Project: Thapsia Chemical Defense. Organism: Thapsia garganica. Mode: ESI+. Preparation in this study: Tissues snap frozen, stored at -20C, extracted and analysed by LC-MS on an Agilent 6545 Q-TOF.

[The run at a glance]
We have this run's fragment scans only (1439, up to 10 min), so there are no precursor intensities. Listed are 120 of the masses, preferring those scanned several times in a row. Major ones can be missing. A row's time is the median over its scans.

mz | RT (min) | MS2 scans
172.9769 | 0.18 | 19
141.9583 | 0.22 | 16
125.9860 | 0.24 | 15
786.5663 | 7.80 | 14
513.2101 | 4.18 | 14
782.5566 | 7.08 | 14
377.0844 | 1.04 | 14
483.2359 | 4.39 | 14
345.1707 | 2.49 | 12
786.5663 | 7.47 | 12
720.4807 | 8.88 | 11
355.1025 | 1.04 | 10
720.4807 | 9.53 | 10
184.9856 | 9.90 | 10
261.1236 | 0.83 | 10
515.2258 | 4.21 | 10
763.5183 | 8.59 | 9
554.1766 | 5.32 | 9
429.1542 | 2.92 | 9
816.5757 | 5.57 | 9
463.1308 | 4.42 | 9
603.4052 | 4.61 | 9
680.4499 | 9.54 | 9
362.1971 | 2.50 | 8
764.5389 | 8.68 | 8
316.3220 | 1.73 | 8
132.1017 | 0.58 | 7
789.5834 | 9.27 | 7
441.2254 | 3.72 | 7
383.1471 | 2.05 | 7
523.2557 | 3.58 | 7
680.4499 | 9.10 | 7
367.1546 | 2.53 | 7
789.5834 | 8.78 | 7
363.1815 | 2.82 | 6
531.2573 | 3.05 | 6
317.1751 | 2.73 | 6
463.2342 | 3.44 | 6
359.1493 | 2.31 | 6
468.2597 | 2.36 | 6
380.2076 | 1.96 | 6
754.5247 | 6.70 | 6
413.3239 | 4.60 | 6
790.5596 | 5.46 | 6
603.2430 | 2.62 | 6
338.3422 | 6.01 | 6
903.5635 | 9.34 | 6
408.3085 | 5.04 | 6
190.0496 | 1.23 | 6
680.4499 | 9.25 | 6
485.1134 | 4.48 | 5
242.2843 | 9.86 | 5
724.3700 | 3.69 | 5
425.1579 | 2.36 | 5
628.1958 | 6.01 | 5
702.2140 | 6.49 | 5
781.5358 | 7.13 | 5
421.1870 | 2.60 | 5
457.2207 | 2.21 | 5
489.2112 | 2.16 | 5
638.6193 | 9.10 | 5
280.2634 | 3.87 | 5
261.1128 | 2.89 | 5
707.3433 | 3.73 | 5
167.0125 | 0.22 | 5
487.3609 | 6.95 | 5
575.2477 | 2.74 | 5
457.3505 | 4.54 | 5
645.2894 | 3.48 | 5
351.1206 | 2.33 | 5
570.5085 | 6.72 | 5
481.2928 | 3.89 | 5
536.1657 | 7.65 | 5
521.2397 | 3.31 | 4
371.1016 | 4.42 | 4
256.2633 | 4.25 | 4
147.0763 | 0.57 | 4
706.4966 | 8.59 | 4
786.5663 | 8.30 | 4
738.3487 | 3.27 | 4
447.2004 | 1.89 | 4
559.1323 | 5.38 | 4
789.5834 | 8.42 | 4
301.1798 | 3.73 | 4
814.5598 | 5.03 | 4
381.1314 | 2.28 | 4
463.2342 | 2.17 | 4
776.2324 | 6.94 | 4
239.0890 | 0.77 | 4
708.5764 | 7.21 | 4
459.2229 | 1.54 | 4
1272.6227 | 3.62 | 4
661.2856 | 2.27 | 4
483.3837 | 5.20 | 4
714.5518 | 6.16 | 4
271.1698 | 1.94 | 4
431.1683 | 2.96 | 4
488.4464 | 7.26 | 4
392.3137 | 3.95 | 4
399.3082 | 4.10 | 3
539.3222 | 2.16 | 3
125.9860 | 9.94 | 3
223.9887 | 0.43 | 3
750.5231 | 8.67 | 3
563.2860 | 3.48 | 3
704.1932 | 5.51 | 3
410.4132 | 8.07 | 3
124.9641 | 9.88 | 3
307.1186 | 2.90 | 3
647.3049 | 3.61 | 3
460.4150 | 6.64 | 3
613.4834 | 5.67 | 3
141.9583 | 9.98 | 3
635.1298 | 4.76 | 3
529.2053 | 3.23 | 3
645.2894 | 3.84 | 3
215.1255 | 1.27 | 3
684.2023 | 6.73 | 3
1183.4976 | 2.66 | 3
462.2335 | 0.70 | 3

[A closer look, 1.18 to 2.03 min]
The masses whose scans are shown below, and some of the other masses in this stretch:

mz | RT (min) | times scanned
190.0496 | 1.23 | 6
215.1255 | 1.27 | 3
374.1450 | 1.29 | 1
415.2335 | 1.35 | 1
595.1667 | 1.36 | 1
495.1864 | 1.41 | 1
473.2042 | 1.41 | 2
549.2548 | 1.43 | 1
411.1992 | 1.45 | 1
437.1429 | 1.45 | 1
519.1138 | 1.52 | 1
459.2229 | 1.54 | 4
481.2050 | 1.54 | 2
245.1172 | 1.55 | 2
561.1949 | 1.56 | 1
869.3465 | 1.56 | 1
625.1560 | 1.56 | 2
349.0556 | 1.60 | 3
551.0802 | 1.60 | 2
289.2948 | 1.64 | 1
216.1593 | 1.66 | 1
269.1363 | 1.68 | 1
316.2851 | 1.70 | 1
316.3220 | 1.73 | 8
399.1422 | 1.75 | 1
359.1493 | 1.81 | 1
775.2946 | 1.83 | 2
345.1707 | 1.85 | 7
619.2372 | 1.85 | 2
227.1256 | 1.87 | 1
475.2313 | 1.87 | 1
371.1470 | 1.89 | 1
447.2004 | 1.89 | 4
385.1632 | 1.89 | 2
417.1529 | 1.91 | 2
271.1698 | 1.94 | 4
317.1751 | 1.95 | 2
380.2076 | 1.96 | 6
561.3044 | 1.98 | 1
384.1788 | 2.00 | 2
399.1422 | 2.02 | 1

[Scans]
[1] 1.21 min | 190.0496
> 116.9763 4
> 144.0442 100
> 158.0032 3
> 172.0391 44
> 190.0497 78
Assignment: Ion formula C10H8NO3+; adduct and structure open. Estimated probability 1.00.
Peak assignments:
- 144.0442 C9H6NO+ (loss of CH2O2)
- 172.0391 C10H6NO2+ (loss of H2O)
- 190.0497 C10H8NO3+ precursor

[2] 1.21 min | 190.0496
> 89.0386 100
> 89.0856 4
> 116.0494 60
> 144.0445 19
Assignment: [M+H]+, C10H7NO3, O=C(O)c1cc(O)c2ccccc2n1, Kynurenic acid [level 2] Stereochemistry is not determined.
Peak assignments:
- 89.0386 C7H5+
- 116.0494 C8H6N+ (loss of C2H2O3)
- 144.0445 C9H6NO+ (loss of CH2O2)

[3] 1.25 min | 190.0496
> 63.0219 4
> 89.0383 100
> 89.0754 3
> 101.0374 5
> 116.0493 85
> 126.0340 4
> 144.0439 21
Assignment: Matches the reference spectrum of Kynurenic acid. Formula C10H7NO3, ion [M+H]+, structure n1c(C(=O)O)cc(O)c2ccccc12.
Peak assignments:
- 63.0219 C5H3+
- 89.0383 C7H5+
- 101.0374 C8H5+ (loss of C2H3NO3)
- 116.0493 C8H6N+ (loss of C2H2O3)
- 144.0439 C9H6NO+ (loss of CH2O2)

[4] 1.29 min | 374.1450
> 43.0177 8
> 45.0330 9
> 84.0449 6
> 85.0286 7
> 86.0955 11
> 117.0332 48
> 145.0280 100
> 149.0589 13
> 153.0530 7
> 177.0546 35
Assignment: Likely formula C16H20O9 ([M+NH4]+, ion C16H24NO9+). Estimated probability 0.96.
Peak assignments:
- 43.0177 C2H3O+
- 45.0330 C2H5O+
- 85.0286 C4H5O2+
- 117.0332 C8H5O+
- 145.0280 C9H5O2+
- 149.0589 C9H9O2+
- 177.0546 C10H9O3+

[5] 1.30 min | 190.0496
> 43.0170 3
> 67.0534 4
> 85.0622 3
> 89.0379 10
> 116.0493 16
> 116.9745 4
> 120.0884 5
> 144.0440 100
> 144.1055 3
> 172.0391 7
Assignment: Putatively Kynurenic acid (C10H7NO3, [M+H]+): O=C(O)c1cc(O)c2ccccc2n1.
Peak assignments:
- 89.0379 C7H5+
- 116.0493 C8H6N+ (loss of C2H2O3)
- 144.0440 C9H6NO+ (loss of CH2O2)
- 172.0391 C10H6NO2+ (loss of H2O)

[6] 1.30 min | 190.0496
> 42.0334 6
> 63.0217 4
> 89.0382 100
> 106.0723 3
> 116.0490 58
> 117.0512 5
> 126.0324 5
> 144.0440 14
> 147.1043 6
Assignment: Level 2: Kynurenic acid | C10H7NO3 | [M+H]+ | O=C(O)c1cc(O)c2ccccc2n1.
Peak assignments:
- 89.0382 C7H5+
- 116.0490 C8H6N+ (loss of C2H2O3)
- 144.0440 C9H6NO+ (loss of CH2O2)

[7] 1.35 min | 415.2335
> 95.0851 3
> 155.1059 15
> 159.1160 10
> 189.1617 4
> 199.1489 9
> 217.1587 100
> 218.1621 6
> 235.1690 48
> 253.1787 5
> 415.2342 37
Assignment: Tentative composition C21H35O8+. Estimated probability 0.57.
Structure candidates for C21H34O8 [M+H]+, most likely first:
- Dendromoniliside a, CC(C)(O)C1CC(OC2OC(CO)C(O)C(O)C2O)C2(C)C3CCC2(C)C(=O)C13 (0.07)
- 11,12-Dihydroxy-1(10)-spirovetiven-2-one 12-glucoside, CC1=CC(=O)CC(C)C12CCC(C(C)(O)COC1OC(CO)C(O)C(O)C1O)C2 (0.03)
- CC(=O)C(C)=C1CCC(C(C)=O)C(OC2OC(CO)C(O)C(O)C2O)CCC1C (0.03)
- none of these (0.87)
Peak assignments:
- 155.1059 C9H15O2+
- 159.1160 C12H15+
- 217.1587 C15H21O+
- 235.1690 C15H23O2+
- 253.1787 C15H25O3+
- 415.2342 C21H35O8+ precursor

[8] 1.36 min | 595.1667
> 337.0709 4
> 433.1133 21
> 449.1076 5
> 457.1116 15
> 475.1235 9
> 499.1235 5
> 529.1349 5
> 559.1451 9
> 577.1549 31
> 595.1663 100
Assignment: Ion formula C27H31O15+; adduct and structure open. Estimated probability 0.99.
Peak assignments:
- 337.0709 C19H13O6+
- 433.1133 C21H21O10+
- 449.1076 C21H21O11+
- 457.1116 C23H21O10+
- 475.1235 C23H23O11+
- 499.1235 C25H23O11+
- 529.1349 C26H25O12+
- 559.1451 C27H27O13+ (loss of 2 H2O)
- 577.1549 C27H29O14+ (loss of H2O)
- 595.1663 C27H31O15+ precursor

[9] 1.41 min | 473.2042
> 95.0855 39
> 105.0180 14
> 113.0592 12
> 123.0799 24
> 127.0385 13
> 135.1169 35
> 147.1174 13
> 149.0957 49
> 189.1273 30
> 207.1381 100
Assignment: Ion formula C22H33O11+; adduct and structure open. Estimated probability 0.99.
Peak assignments:
- 95.0855 C7H11+
- 105.0180 C3H5O4+
- 113.0592 C6H9O2+
- 123.0799 C8H11O+
- 127.0385 C6H7O3+
- 135.1169 C10H15+
- 147.1174 C11H15+
- 149.0957 C10H13O+
- 189.1273 C13H17O+
- 207.1381 C13H19O2+

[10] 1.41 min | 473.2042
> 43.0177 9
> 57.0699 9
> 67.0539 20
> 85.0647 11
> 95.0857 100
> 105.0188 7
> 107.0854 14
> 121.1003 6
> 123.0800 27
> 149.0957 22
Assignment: Ion formula C22H33O11+; adduct and structure open. Estimated probability 0.98.
Peak assignments:
- 43.0177 C2H3O+
- 57.0699 C4H9+
- 67.0539 C5H7+
- 85.0647 C5H9O+
- 95.0857 C7H11+
- 105.0188 C3H5O4+
- 107.0854 C8H11+
- 121.1003 C9H13+
- 123.0800 C8H11O+
- 149.0957 C10H13O+

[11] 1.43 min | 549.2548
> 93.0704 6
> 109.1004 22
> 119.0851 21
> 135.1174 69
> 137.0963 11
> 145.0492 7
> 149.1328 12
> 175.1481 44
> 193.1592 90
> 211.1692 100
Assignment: Ion formula C25H41O13+; adduct and structure open. Estimated probability 1.00.
Peak assignments:
- 93.0704 C7H9+
- 109.1004 C8H13+
- 119.0851 C9H11+
- 135.1174 C10H15+
- 137.0963 C9H13O+
- 145.0492 C6H9O4+
- 149.1328 C11H17+
- 175.1481 C13H19+
- 193.1592 C13H21O+
- 211.1692 C13H23O2+

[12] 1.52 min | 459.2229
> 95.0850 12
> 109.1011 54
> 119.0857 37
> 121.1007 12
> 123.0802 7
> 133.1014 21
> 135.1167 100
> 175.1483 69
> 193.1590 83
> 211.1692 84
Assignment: [M+H]+ of C22H34O10; a weak lead is CC1=CC(=O)CC(C)(C)C1CCC(C)OC1OC(COC(=O)CC(=O)O)C(O)C(O)C1O or something close to it. Estimated probability 0.70. Class: Fatty Acyls.
Peak assignments:
- 95.0850 C7H11+
- 109.1011 C8H13+
- 119.0857 C9H11+
- 121.1007 C9H13+
- 123.0802 C8H11O+
- 133.1014 C10H13+
- 135.1167 C10H15+
- 175.1483 C13H19+
- 193.1590 C13H21O+
- 211.1692 C13H23O2+

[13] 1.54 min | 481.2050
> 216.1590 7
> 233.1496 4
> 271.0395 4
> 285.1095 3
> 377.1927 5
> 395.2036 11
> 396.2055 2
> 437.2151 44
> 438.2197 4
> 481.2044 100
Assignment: Comes out with scan 12, and the two masses fit one molecule, C22H34O10, as [M+H]+ there and [M+Na]+ here. So this ion is probably C22H34NaO10+.
Peak assignments:
- 233.1496 C13H22NaO2+
- 285.1095 C15H18NaO4+
- 377.1927 C19H30NaO6+
- 395.2036 C19H32NaO7+ (loss of C3H2O3)
- 437.2151 C21H34NaO8+ (loss of CO2)
- 481.2044 C22H34NaO10+ precursor

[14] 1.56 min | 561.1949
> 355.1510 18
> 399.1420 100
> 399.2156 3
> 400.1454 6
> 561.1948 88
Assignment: Tentative composition C26H34NaO12+. Estimated probability 0.71.
Peak assignments:
- 355.1510 C19H24NaO5+
- 561.1948 C26H34NaO12+ precursor

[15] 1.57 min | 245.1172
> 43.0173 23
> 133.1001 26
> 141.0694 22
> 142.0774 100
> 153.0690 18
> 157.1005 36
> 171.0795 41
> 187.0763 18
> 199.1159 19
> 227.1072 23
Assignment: Ion formula C15H17O3+; adduct and structure open. Estimated probability 1.00.
Peak assignments:
- 43.0173 C2H3O+
- 133.1001 C10H13+
- 141.0694 C11H9+
- 142.0774 C11H10+•
- 153.0690 C12H9+ (loss of C3H8O3)
- 157.1005 C12H13+ (loss of C3H4O3)
- 171.0795 C12H11O+ (loss of C3H6O2)
- 227.1072 C15H15O2+ (loss of H2O)

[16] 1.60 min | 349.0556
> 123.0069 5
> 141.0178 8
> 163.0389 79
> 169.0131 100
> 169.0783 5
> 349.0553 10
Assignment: Ion formula C16H13O9+; adduct and structure open. Estimated probability 0.91.
Peak assignments:
- 141.0178 C6H5O4+
- 163.0389 C9H7O3+
- 169.0131 C7H5O5+
- 349.0553 C16H13O9+ precursor

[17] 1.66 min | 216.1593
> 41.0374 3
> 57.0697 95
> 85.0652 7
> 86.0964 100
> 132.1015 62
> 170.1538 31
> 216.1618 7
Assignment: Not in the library, but it fragments like Leu-C7:0 (CCCCCCC(=O)NC(CC(C)C)C(=O)O) offset by -28.0313 = -C2H4. (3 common, 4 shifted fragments) That gives C11H21NO3 ([M+H]+). The link is tentative.
Peak assignments:
- 57.0697 C4H9+
- 85.0652 C5H9O+
- 86.0964 C5H12N+
- 132.1015 C6H14NO2+ (loss of C5H8O)
- 170.1538 C10H20NO+ (loss of CH2O2)

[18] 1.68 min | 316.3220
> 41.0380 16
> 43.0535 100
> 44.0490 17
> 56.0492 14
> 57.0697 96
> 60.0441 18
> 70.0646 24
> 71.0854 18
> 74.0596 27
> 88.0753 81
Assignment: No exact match. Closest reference: 2,2'-(Tetradecylimino)diethanol, CCCCCCCCCCCCCCN(CCO)CCO ([M+H]+ 302.3054), shifted by +14.0157 (+CH2). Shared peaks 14, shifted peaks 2. Formula C19H41NO2, [M+H]+. Suggests one more CH2 (methylated form or homolog). The formula is firmer than the structure.
Peak assignments:
- 41.0380 C3H5+
- 43.0535 C3H7+
- 44.0490 C2H6N+
- 56.0492 C3H6N+
- 57.0697 C4H9+
- 60.0441 C2H6NO+
- 70.0646 C4H8N+
- 71.0854 C5H11+
- 74.0596 C3H8NO+
- 88.0753 C4H10NO+

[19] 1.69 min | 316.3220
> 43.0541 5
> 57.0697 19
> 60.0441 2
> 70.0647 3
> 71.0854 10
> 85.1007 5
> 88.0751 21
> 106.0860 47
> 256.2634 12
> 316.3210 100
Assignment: Ion formula C19H42NO2+; adduct and structure open. Estimated probability 1.00.
Peak assignments:
- 43.0541 C3H7+
- 57.0697 C4H9+
- 71.0854 C5H11+
- 85.1007 C6H13+
- 256.2634 C16H34NO+ (loss of C3H8O)
- 316.3210 C19H42NO2+ precursor

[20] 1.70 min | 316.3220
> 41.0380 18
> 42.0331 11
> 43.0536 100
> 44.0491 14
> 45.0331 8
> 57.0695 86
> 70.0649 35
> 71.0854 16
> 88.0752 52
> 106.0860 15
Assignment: Likely formula C19H41NO2 ([M+H]+, ion C19H42NO2+). Estimated probability 0.94. Class: Organonitrogen compounds.
Structure candidates for C19H41NO2 [M+H]+, most likely first:
- 2-[2-hydroxyethyl(pentadecyl)amino]ethanol, CCCCCCCCCCCCCCCN(CCO)CCO (0.44)
- 2-[2-hydroxyethyl(13-methyltetradecyl)amino]ethanol, CC(C)CCCCCCCCCCCCN(CCO)CCO (0.04)
- none of these (0.52)
Peak assignments:
- 41.0380 C3H5+
- 42.0331 C2H4N+
- 43.0536 C3H7+
- 44.0491 C2H6N+
- 45.0331 C2H5O+
- 57.0695 C4H9+
- 70.0649 C4H8N+
- 71.0854 C5H11+
- 88.0752 C4H10NO+
- 106.0860 C4H12NO2+

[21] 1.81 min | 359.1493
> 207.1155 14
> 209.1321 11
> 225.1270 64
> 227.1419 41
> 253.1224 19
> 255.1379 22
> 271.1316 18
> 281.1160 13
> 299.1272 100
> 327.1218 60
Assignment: Likely formula C20H22O6 ([M+H]+, ion C20H23O6+). Estimated probability 0.82.
Peak assignments:
- 207.1155 C16H15+
- 209.1321 C16H17+
- 225.1270 C16H17O+
- 227.1419 C16H19O+
- 253.1224 C17H17O2+
- 255.1379 C17H19O2+
- 271.1316 C17H19O3+ (loss of C3H4O3)
- 281.1160 C18H17O3+ (loss of C2H6O3)
- 299.1272 C18H19O4+ (loss of C2H4O2)
- 327.1218 C19H19O5+ (loss of CH4O)

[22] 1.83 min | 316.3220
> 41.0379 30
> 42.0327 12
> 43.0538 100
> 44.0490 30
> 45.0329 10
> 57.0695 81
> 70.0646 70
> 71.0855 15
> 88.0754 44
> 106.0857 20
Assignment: Likely formula C19H41NO2 ([M+H]+, ion C19H42NO2+). Estimated probability 0.94.
Structure candidates for C19H41NO2 [M+H]+, most likely first:
- 2-[2-hydroxyethyl(pentadecyl)amino]ethanol, CCCCCCCCCCCCCCCN(CCO)CCO (0.44)
- 2-[2-hydroxyethyl(13-methyltetradecyl)amino]ethanol, CC(C)CCCCCCCCCCCCN(CCO)CCO (0.04)
- none of these (0.52)
Peak assignments:
- 41.0379 C3H5+
- 43.0538 C3H7+
- 44.0490 C2H6N+
- 45.0329 C2H5O+
- 57.0695 C4H9+
- 70.0646 C4H8N+
- 71.0855 C5H11+
- 88.0754 C4H10NO+
- 106.0857 C4H12NO2+

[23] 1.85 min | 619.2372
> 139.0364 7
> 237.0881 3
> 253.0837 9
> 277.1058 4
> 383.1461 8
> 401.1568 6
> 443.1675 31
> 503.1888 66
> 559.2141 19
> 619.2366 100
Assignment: Tentative composition C29H40NaO13+. Estimated probability 0.79.
Peak assignments:
- 139.0364 C5H8NaO3+
- 237.0881 C14H14NaO2+
- 253.0837 C14H14NaO3+
- 277.1058 C15H17O5+
- 559.2141 C27H36NaO11+ (loss of C2H4O2)
- 619.2366 C29H40NaO13+ precursor

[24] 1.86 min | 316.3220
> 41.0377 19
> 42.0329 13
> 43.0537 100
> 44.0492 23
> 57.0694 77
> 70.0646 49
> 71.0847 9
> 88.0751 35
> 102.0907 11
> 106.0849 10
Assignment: Likely formula C19H41NO2 ([M+H]+, ion C19H42NO2+). Estimated probability 0.94.
Structure candidates for C19H41NO2 [M+H]+, most likely first:
- 2-[2-hydroxyethyl(pentadecyl)amino]ethanol, CCCCCCCCCCCCCCCN(CCO)CCO (0.44)
- 2-[2-hydroxyethyl(13-methyltetradecyl)amino]ethanol, CC(C)CCCCCCCCCCCCN(CCO)CCO (0.04)
- none of these (0.52)
Peak assignments:
- 41.0377 C3H5+
- 42.0329 C2H4N+
- 43.0537 C3H7+
- 44.0492 C2H6N+
- 57.0694 C4H9+
- 70.0646 C4H8N+
- 71.0847 C5H11+
- 88.0751 C4H10NO+
- 102.0907 C5H12NO+

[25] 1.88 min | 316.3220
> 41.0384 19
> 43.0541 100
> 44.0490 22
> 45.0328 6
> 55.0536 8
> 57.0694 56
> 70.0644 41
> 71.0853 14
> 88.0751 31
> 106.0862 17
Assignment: Likely formula C19H41NO2 ([M+H]+, ion C19H42NO2+). Estimated probability 0.93.
Structure candidates for C19H41NO2 [M+H]+, most likely first:
- 2-[2-hydroxyethyl(pentadecyl)amino]ethanol, CCCCCCCCCCCCCCCN(CCO)CCO (0.44)
- 2-[2-hydroxyethyl(13-methyltetradecyl)amino]ethanol, CC(C)CCCCCCCCCCCCN(CCO)CCO (0.04)
- none of these (0.52)
Peak assignments:
- 41.0384 C3H5+
- 43.0541 C3H7+
- 44.0490 C2H6N+
- 45.0328 C2H5O+
- 55.0536 C4H7+
- 57.0694 C4H9+
- 70.0644 C4H8N+
- 71.0853 C5H11+
- 88.0751 C4H10NO+
- 106.0862 C4H12NO2+

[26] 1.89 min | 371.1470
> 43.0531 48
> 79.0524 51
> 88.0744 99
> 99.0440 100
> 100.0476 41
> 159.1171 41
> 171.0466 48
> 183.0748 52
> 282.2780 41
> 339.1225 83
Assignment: Low-mass fragments fit 159.1171 C12H15+, 99.0440 C5H7O2+. No formula scored well. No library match.

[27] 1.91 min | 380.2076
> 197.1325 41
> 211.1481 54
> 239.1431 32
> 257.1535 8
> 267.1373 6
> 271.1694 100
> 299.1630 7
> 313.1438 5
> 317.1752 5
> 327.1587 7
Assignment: Likely formula C20H26O6 ([M+NH4]+, ion C20H30NO6+). Estimated probability 0.78.
Peak assignments:
- 197.1325 C15H17+
- 211.1481 C16H19+
- 239.1431 C17H19O+
- 257.1535 C17H21O2+
- 267.1373 C18H19O2+
- 271.1694 C18H23O2+
- 299.1630 C19H23O3+
- 313.1438 C19H21O4+
- 317.1752 C19H25O4+ (loss of CH5NO2)
- 327.1587 C20H23O4+ (loss of 2 H2O + NH3)

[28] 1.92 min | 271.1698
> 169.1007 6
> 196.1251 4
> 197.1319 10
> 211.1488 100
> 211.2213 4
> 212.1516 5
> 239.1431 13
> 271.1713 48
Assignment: Tentative composition C18H23O2+. Estimated probability 0.66.
Peak assignments:
- 169.1007 C13H13+
- 197.1319 C15H17+ (loss of C3H6O2)
- 211.1488 C16H19+ (loss of C2H4O2)
- 239.1431 C17H19O+ (loss of CH4O)
- 271.1713 C18H23O2+ precursor

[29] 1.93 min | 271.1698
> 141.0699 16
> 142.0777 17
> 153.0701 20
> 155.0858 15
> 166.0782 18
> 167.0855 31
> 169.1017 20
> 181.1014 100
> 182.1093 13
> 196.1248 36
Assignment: Tentative composition C18H23O2+. Estimated probability 0.81.
Peak assignments:
- 141.0699 C11H9+
- 142.0777 C11H10+•
- 153.0701 C12H9+
- 155.0858 C12H11+
- 166.0782 C13H10+•
- 167.0855 C13H11+
- 169.1017 C13H13+
- 181.1014 C14H13+ (loss of C4H10O2)
- 182.1093 C14H14+•
- 196.1248 C15H16+•

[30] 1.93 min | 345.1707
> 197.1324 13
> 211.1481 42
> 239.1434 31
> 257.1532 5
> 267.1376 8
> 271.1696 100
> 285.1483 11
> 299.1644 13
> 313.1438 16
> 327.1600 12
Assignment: Tentative composition C20H25O5+. Estimated probability 0.76.
Peak assignments:
- 197.1324 C15H17+
- 211.1481 C16H19+
- 239.1434 C17H19O+
- 257.1532 C17H21O2+ (loss of C3H4O3)
- 267.1376 C18H19O2+ (loss of C2H6O3)
- 271.1696 C18H23O2+ (loss of C2H2O3)
- 285.1483 C18H21O3+ (loss of C2H4O2)
- 299.1644 C19H23O3+ (loss of CH2O2)
- 313.1438 C19H21O4+ (loss of CH4O)
- 327.1600 C20H23O4+ (loss of H2O)

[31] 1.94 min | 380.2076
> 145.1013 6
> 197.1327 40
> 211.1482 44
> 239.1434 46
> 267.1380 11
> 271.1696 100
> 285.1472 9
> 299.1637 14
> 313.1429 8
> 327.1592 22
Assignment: Likely formula C20H26O6 ([M+NH4]+, ion C20H30NO6+). Estimated probability 0.78.
Peak assignments:
- 145.1013 C11H13+
- 197.1327 C15H17+
- 211.1482 C16H19+
- 239.1434 C17H19O+
- 267.1380 C18H19O2+
- 271.1696 C18H23O2+
- 285.1472 C18H21O3+
- 299.1637 C19H23O3+
- 313.1429 C19H21O4+
- 327.1592 C20H23O4+ (loss of 2 H2O + NH3)

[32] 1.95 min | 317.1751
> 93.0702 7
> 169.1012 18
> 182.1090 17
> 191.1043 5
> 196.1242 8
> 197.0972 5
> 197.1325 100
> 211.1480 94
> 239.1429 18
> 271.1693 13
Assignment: Ion formula C19H25O4+; adduct and structure open. Estimated probability 1.00.
Peak assignments:
- 93.0702 C7H9+
- 169.1012 C13H13+
- 182.1090 C14H14+•
- 197.1325 C15H17+
- 211.1480 C16H19+
- 239.1429 C17H19O+ (loss of C2H6O3)
- 271.1693 C18H23O2+ (loss of CH2O2)

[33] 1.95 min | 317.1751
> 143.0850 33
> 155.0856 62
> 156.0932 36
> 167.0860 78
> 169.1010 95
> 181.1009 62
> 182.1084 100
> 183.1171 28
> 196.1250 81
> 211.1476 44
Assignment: Ion formula C19H25O4+; adduct and structure open. Estimated probability 0.99.
Peak assignments:
- 143.0850 C11H11+
- 155.0856 C12H11+
- 156.0932 C12H12+•
- 167.0860 C13H11+
- 169.1010 C13H13+
- 181.1009 C14H13+
- 182.1084 C14H14+•
- 183.1171 C14H15+
- 196.1250 C15H16+•
- 211.1476 C16H19+

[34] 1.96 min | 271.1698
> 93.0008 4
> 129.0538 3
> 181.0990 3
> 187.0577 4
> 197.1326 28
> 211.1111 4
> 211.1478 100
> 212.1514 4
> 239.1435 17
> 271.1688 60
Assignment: Tentative composition C18H23O2+. Estimated probability 0.66.
Peak assignments:
- 197.1326 C15H17+ (loss of C3H6O2)
- 211.1478 C16H19+ (loss of C2H4O2)
- 239.1435 C17H19O+ (loss of CH4O)
- 271.1688 C18H23O2+ precursor

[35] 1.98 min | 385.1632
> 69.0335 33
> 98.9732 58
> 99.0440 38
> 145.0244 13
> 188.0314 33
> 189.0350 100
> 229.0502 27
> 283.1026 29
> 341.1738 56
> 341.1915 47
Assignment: Elutes with scan 27, and the two masses fit one molecule, C20H26O6, as [M+NH4]+ there and [M+Na]+ here. The ion is then C20H26NaO6+.

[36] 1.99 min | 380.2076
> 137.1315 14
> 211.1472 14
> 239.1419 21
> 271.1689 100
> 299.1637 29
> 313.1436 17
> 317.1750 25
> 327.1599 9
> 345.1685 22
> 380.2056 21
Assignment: Tentative composition C20H30NO6+. Estimated probability 0.70.
Structure candidates for C20H26O6 [M+NH4]+, most likely first:
- C=CC1(C)CCC2C(C)(C)C3C=C(CC(=O)OC)C2(OC3=O)C1C(=O)O (0.15)
- gibberellin A25, C=C1CC23CC1CCC2C1(C(=O)O)CCCC(C)(C(=O)O)C1C3C(=O)O (0.09)
- C=C1CC23CC1CCC2C12CC(OC)C(O)C(C)(C(=O)O1)C2C3C(=O)O (0.07)
- none of these (0.69)
Peak assignments:
- 137.1315 C10H17+
- 211.1472 C16H19+
- 239.1419 C17H19O+
- 271.1689 C18H23O2+
- 299.1637 C19H23O3+
- 313.1436 C19H21O4+
- 317.1750 C19H25O4+ (loss of CH5NO2)
- 327.1599 C20H23O4+ (loss of 2 H2O + NH3)
- 345.1685 C20H25O5+ (loss of H2O + NH3)
- 380.2056 C20H30NO6+ precursor

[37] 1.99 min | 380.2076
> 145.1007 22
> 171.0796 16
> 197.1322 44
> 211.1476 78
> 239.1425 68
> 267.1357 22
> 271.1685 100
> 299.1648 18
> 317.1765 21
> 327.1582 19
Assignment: Likely formula C20H26O6 ([M+NH4]+, ion C20H30NO6+). Estimated probability 0.74.
Peak assignments:
- 145.1007 C11H13+
- 171.0796 C12H11O+
- 197.1322 C15H17+
- 211.1476 C16H19+
- 239.1425 C17H19O+
- 271.1685 C18H23O2+
- 299.1648 C19H23O3+
- 327.1582 C20H23O4+ (loss of 2 H2O + NH3)

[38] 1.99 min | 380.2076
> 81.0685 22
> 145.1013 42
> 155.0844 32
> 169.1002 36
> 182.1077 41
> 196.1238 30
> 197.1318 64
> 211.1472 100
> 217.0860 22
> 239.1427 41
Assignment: Tentative composition C20H30NO6+. Estimated probability 0.56.
Peak assignments:
- 145.1013 C11H13+
- 155.0844 C12H11+
- 169.1002 C13H13+
- 182.1077 C14H14+•
- 196.1238 C15H16+•
- 197.1318 C15H17+
- 211.1472 C16H19+
- 217.0860 C13H13O3+
- 239.1427 C17H19O+

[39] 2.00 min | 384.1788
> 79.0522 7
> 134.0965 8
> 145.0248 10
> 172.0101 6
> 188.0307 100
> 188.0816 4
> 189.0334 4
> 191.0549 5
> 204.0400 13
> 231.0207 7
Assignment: Tentative composition C20H27NNaO5+. Another ion of the same compound would help confirm this. Estimated probability 0.72.
Peak assignments:
- 134.0965 C9H12N+
- 145.0248 C7H6NaO2+
- 188.0307 C8H7NNaO3+
- 204.0400 C9H9NaO4+•

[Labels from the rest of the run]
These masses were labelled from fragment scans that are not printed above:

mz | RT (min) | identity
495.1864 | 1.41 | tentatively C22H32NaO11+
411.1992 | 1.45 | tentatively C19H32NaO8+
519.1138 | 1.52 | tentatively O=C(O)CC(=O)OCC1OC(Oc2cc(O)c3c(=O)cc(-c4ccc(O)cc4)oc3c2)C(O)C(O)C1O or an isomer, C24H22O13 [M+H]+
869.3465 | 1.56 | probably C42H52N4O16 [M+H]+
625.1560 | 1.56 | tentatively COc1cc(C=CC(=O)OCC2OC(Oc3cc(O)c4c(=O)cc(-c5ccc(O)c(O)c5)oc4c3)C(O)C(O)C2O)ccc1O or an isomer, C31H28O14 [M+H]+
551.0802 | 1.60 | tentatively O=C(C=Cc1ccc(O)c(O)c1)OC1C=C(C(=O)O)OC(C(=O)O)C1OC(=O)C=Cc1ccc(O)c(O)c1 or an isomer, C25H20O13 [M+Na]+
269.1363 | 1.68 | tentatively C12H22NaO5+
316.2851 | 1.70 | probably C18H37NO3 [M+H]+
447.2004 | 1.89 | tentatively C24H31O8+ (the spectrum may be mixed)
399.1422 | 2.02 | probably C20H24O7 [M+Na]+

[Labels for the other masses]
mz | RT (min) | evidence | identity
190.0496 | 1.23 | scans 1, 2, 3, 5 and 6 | putatively Kynurenic acid, C10H7NO3 [M+H]+
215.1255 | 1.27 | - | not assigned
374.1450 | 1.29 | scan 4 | probably C16H20O9 [M+NH4]+
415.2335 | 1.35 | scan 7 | tentatively C21H35O8+
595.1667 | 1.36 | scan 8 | C27H31O15+
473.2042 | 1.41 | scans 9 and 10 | C22H33O11+
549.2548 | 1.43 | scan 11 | C25H41O13+
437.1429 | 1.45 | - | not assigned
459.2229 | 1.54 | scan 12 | tentatively CC1=CC(=O)CC(C)(C)C1CCC(C)OC1OC(COC(=O)CC(=O)O)C(O)C(O)C1O or an isomer, C22H34O10 [M+H]+
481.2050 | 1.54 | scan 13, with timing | probably [M+Na]+ of the molecule that gives 459.2229 (C22H34O10)
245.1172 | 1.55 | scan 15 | C15H17O3+
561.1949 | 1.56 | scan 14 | tentatively C26H34NaO12+
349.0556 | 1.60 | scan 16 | C16H13O9+
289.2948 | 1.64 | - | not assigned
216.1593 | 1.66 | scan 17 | probably C11H21NO3 [M+H]+
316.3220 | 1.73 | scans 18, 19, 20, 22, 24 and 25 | probably C19H41NO2 [M+H]+
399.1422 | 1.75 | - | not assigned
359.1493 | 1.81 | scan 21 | probably C20H22O6 [M+H]+
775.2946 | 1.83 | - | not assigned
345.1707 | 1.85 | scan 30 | tentatively C20H25O5+
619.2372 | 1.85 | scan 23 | tentatively C29H40NaO13+
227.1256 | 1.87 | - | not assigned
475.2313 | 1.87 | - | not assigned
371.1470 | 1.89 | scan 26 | not assigned
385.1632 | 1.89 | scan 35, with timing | probably [M+Na]+ of the molecule that gives 380.2076 (C20H26O6)
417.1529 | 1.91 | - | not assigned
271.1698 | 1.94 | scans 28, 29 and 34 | tentatively C18H23O2+
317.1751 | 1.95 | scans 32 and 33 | C19H25O4+
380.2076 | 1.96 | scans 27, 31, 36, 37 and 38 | probably C20H26O6 [M+NH4]+
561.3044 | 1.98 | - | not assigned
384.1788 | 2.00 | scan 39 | tentatively C20H27NNaO5+

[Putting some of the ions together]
- At 1.54 min, 2 masses probably come from one molecule, tentatively CC1=CC(=O)CC(C)(C)C1CCC(C)OC1OC(COC(=O)CC(=O)O)C(O)C(O)C1O or an isomer (C22H34O10): 459.2229 [M+H]+ and 481.2050 [M+Na]+.
- At 1.96 min, 2 masses probably come from one molecule, C20H26O6: 380.2076 [M+NH4]+ and 385.1632 [M+Na]+.